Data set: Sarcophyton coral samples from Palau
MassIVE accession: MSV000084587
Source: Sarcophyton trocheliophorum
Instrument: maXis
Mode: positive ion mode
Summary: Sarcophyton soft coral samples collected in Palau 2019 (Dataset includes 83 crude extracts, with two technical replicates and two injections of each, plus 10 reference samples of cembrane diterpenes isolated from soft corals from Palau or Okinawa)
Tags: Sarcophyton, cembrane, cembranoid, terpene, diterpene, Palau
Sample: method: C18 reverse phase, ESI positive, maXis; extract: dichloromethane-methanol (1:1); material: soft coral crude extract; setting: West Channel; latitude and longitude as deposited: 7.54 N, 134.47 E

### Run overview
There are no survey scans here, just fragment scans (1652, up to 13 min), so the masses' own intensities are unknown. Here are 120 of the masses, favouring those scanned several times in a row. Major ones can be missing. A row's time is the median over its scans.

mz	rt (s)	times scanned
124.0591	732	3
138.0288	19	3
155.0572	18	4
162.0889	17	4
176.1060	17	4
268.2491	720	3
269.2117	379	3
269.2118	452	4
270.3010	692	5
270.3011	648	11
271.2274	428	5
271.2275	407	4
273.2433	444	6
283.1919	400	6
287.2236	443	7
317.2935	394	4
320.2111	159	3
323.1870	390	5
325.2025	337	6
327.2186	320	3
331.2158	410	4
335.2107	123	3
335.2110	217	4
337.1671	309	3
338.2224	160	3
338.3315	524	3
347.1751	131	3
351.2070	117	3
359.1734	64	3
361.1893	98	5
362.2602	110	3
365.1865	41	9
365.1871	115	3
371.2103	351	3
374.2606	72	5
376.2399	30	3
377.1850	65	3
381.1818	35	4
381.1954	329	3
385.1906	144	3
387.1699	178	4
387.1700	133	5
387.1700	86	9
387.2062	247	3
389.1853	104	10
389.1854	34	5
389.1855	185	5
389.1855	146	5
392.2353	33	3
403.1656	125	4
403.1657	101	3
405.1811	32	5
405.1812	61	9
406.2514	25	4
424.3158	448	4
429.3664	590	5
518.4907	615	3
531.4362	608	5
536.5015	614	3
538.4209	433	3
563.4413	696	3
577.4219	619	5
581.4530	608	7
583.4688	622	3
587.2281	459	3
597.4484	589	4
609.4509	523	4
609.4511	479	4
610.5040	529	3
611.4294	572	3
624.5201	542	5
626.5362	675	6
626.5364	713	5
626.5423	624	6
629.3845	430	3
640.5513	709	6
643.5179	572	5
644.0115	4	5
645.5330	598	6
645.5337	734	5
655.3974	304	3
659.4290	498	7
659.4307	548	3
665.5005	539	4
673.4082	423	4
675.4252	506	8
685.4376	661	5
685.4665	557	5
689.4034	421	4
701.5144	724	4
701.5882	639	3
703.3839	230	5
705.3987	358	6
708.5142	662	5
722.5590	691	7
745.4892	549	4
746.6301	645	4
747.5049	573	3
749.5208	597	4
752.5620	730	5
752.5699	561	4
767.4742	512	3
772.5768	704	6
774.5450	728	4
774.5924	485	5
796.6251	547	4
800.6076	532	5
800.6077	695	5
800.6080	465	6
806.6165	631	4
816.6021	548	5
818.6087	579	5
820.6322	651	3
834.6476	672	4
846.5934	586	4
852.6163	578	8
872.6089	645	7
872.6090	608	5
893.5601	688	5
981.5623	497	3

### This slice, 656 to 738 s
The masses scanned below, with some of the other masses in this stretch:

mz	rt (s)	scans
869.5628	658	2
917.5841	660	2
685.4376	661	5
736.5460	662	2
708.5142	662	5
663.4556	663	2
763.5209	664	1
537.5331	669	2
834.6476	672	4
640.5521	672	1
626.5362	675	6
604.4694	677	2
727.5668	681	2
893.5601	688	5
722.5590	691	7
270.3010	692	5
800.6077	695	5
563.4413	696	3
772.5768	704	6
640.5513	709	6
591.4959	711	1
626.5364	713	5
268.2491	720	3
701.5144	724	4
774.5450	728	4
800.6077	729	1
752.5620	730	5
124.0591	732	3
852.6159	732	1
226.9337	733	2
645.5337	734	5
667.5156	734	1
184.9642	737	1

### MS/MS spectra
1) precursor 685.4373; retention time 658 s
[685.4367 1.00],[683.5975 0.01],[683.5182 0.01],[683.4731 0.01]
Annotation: Ion formula C42H63NaO4P+; adduct and structure open. This ion alone may not settle the call.

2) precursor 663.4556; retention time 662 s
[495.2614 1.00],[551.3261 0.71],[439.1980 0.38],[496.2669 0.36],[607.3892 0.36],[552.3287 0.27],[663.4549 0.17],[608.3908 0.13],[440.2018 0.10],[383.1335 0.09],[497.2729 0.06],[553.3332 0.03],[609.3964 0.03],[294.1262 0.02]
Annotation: Ion formula C42H64O4P+; adduct and structure open. A better scan would help confirm this.

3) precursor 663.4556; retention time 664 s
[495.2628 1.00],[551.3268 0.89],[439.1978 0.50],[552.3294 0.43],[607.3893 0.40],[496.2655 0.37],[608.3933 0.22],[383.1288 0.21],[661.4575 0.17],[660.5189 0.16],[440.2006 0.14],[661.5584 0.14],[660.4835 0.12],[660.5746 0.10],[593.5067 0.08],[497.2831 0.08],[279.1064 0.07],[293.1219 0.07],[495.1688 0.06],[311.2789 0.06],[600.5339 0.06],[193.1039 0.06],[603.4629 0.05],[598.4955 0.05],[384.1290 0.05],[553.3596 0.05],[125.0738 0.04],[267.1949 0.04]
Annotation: Ion formula C42H64O4P+; adduct and structure open. A better scan would help confirm this.

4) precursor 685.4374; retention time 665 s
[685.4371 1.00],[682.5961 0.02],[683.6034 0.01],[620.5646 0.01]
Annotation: Ion formula C42H63NaO4P+; adduct and structure open. This ion alone may not settle the call.

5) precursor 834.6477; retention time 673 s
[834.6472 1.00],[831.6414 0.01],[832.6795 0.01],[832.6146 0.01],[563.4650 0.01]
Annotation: Tentative composition C47H89NNaO9+. This ion alone may not settle the call.

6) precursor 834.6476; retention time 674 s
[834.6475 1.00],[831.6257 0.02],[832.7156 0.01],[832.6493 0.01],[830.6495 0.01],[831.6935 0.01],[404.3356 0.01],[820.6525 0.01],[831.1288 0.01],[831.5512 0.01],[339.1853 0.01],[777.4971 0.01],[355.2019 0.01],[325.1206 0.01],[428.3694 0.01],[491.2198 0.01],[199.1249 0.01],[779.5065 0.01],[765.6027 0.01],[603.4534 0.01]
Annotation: Tentative composition C47H89NNaO9+. This ion alone may not settle the call.

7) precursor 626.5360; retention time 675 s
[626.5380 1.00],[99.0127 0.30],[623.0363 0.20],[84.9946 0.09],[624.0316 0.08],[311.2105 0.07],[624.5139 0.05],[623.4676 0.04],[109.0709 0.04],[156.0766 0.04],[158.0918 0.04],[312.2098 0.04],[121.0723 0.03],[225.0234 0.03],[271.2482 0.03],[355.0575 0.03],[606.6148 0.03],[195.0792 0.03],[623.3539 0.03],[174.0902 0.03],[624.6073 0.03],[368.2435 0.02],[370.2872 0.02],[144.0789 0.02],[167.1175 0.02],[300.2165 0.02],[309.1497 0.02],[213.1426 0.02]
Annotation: Fragments with one fitting formula: 167.1175 C9H15N2O+, 158.0918 C6H12N3O2+, 156.0766 C6H10N3O2+. Formula: undetermined. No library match.

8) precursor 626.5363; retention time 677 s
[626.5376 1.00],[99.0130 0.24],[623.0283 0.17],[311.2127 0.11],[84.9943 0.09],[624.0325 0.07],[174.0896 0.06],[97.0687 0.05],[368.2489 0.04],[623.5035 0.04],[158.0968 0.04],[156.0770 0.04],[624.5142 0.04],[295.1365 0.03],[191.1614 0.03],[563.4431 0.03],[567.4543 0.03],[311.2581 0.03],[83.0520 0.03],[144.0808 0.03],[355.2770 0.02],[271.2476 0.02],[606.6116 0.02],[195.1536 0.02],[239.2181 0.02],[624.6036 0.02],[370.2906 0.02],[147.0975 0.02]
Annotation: Fragments with one fitting formula: 158.0968 C11H12N+, 156.0770 C6H10N3O2+, 144.0808 C10H10N+. Formula: undetermined. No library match.

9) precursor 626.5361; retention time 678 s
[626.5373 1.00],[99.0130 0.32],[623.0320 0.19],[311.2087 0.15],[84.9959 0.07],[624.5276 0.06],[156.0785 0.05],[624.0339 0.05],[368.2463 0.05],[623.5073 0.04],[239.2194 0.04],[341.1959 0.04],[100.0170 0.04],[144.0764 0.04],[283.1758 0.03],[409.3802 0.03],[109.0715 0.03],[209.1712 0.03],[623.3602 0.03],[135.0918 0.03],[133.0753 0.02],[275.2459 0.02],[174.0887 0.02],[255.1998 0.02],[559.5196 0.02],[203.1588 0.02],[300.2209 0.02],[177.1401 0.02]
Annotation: Fragments with one fitting formula: 144.0764 C5H10N3O2+, 135.0918 C8H11N2+. Formula: undetermined. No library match.

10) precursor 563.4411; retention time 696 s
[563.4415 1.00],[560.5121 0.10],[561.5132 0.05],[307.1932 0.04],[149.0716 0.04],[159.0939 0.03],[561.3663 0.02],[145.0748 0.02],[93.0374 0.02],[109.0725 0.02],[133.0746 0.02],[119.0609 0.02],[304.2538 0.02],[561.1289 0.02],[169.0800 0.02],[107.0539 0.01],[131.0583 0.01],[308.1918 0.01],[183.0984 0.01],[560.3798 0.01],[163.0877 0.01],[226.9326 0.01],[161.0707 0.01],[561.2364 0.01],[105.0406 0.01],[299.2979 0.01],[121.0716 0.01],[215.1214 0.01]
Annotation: Fragments with one fitting formula: 119.0609 C7H7N2+. Formula: undetermined. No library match.

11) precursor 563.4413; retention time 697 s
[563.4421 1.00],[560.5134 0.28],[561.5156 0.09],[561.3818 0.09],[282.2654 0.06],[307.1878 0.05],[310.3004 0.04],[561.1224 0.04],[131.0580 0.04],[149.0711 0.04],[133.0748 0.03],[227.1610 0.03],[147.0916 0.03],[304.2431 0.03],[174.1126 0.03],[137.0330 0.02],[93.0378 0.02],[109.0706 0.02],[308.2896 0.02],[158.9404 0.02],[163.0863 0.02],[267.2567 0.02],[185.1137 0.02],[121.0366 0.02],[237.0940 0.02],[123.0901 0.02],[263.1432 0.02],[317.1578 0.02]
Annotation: Fragments with one fitting formula: 174.1126 C8H16NO3+. Formula: undetermined. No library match.

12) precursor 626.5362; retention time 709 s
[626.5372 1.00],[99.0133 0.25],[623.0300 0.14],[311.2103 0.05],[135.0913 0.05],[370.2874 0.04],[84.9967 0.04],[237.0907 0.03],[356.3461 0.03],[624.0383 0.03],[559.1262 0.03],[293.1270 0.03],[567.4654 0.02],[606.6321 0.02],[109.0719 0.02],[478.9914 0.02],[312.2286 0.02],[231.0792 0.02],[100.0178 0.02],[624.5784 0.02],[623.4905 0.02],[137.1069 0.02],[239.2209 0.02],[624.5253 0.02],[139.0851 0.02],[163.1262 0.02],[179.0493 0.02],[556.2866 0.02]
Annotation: Fragments with one fitting formula: 137.1069 C8H13N2+, 135.0913 C8H11N2+. Formula: undetermined. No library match.

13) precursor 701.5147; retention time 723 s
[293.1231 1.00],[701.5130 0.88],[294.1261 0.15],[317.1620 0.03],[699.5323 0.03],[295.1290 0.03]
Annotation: Formula candidates: C38H73N2O7S+ 0.32. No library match.

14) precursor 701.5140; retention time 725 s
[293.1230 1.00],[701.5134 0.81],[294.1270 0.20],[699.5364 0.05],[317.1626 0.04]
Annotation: Formula candidates: C38H73N2O7S+ 0.33. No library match.

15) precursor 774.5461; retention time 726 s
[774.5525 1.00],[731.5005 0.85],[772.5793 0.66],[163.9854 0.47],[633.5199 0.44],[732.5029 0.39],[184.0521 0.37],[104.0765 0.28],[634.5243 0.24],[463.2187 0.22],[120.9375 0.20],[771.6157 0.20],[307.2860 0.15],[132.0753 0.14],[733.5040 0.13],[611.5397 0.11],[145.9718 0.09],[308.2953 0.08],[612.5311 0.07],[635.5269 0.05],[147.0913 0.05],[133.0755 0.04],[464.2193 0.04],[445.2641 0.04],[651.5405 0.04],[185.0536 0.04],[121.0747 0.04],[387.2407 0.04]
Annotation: Formula: undetermined. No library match.

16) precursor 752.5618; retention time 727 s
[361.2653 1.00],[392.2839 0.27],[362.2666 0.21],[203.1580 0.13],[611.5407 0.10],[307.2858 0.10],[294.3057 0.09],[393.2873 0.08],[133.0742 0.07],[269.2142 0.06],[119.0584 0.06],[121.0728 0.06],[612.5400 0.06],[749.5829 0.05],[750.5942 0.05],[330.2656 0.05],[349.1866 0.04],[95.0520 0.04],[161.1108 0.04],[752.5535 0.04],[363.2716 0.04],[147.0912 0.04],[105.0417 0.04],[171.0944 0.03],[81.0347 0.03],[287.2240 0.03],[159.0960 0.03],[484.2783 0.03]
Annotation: Ion formula C43H79NO7P+; adduct and structure open. (p = 0.95). Class: Glycerophospholipids. A better scan would help confirm this.
Assigned peaks: 611.5407: C41H71O3+ (C2H8NO4P lost); 752.5535: C43H79NO7P+ precursor

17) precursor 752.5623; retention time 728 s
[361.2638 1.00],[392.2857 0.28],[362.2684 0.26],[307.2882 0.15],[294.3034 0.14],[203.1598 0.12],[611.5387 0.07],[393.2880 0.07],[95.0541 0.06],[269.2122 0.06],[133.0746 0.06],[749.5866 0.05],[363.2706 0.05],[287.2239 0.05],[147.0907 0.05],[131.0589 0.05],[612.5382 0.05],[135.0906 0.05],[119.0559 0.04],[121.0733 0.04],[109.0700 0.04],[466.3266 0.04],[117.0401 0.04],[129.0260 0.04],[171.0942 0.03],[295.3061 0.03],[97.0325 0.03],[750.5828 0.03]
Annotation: Ion formula C43H79NO7P+; adduct and structure open. A better scan would help confirm this.

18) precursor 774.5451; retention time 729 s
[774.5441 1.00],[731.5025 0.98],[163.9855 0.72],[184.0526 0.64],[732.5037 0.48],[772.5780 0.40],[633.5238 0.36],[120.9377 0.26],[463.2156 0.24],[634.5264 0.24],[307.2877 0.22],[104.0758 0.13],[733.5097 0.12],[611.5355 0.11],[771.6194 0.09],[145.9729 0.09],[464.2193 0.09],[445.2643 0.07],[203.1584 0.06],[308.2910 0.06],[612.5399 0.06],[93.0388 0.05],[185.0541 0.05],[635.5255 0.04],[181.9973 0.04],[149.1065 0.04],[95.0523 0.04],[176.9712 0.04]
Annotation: Tentative composition C43H78NNaO7P+. This ion alone may not settle the call.

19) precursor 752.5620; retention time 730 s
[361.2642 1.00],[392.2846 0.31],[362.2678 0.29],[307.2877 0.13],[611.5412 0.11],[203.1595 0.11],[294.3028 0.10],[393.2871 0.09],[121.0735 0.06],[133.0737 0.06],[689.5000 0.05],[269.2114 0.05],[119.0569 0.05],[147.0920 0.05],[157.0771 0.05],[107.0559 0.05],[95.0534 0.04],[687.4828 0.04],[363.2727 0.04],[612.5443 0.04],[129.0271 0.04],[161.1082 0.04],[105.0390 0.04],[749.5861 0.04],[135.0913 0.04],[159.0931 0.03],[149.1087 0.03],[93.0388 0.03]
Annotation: A weak lead: PE O-38:5, C43H78NO7P, [M+H]+. A better scan would help confirm this. (p = 0.69).
Assigned peaks: 269.2114: C16H29O3+; 611.5412: C41H71O3+ (C2H8NO4P lost)

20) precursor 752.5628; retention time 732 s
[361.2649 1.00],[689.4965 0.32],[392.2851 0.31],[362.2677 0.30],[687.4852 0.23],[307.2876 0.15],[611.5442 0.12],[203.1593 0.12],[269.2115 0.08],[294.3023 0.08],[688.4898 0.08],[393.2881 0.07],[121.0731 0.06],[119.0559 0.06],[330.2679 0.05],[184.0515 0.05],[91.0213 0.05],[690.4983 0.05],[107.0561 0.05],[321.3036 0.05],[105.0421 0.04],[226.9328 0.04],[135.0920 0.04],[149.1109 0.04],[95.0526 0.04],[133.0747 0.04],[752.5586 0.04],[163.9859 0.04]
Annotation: A weak lead: PE O-38:5, C43H78NO7P, [M+H]+. A better scan would help confirm this. (p = 0.61).
Assigned peaks: 269.2115: C16H29O3+; 752.5586: C43H79NO7P+ precursor

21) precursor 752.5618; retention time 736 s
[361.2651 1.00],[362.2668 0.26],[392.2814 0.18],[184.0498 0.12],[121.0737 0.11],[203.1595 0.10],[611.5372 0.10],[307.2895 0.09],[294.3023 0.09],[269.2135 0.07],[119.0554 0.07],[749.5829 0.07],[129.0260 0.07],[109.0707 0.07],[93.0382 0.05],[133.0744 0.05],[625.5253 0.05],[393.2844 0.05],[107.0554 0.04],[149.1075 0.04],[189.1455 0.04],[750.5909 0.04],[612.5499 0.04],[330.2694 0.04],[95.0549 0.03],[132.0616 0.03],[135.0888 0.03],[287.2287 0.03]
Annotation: A weak lead: PE O-38:5, C43H78NO7P, [M+H]+. A better scan would help confirm this. (p = 0.64)

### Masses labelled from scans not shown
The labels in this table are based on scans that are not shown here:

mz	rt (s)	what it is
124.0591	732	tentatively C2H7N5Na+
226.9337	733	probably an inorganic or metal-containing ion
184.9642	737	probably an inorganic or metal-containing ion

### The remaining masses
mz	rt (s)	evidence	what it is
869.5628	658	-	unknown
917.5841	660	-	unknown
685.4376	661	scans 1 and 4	probably C42H63NaO4P+
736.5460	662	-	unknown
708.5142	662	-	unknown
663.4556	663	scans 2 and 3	probably C42H64O4P+
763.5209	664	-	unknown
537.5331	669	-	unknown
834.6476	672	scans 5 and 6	tentatively C47H89NNaO9+
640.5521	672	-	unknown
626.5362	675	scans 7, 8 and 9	unknown
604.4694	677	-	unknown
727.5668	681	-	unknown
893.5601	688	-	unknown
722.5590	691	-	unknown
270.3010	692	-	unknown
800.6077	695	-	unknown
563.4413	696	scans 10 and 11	unknown
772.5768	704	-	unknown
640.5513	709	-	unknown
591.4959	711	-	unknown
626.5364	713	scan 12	unknown
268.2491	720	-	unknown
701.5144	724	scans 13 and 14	unknown
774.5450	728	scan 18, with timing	probably [M+Na]+ of the molecule that gives 752.5620 (tentatively PE O-38:5)
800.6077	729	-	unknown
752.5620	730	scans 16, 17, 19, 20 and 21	tentatively PE O-38:5, C43H78NO7P [M+H]+
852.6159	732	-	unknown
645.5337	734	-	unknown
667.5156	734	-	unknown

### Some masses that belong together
- At 730 s, 2 masses probably come from one molecule, tentatively PE O-38:5 (C43H78NO7P): 752.5620 [M+H]+ and 774.5450 [M+Na]+.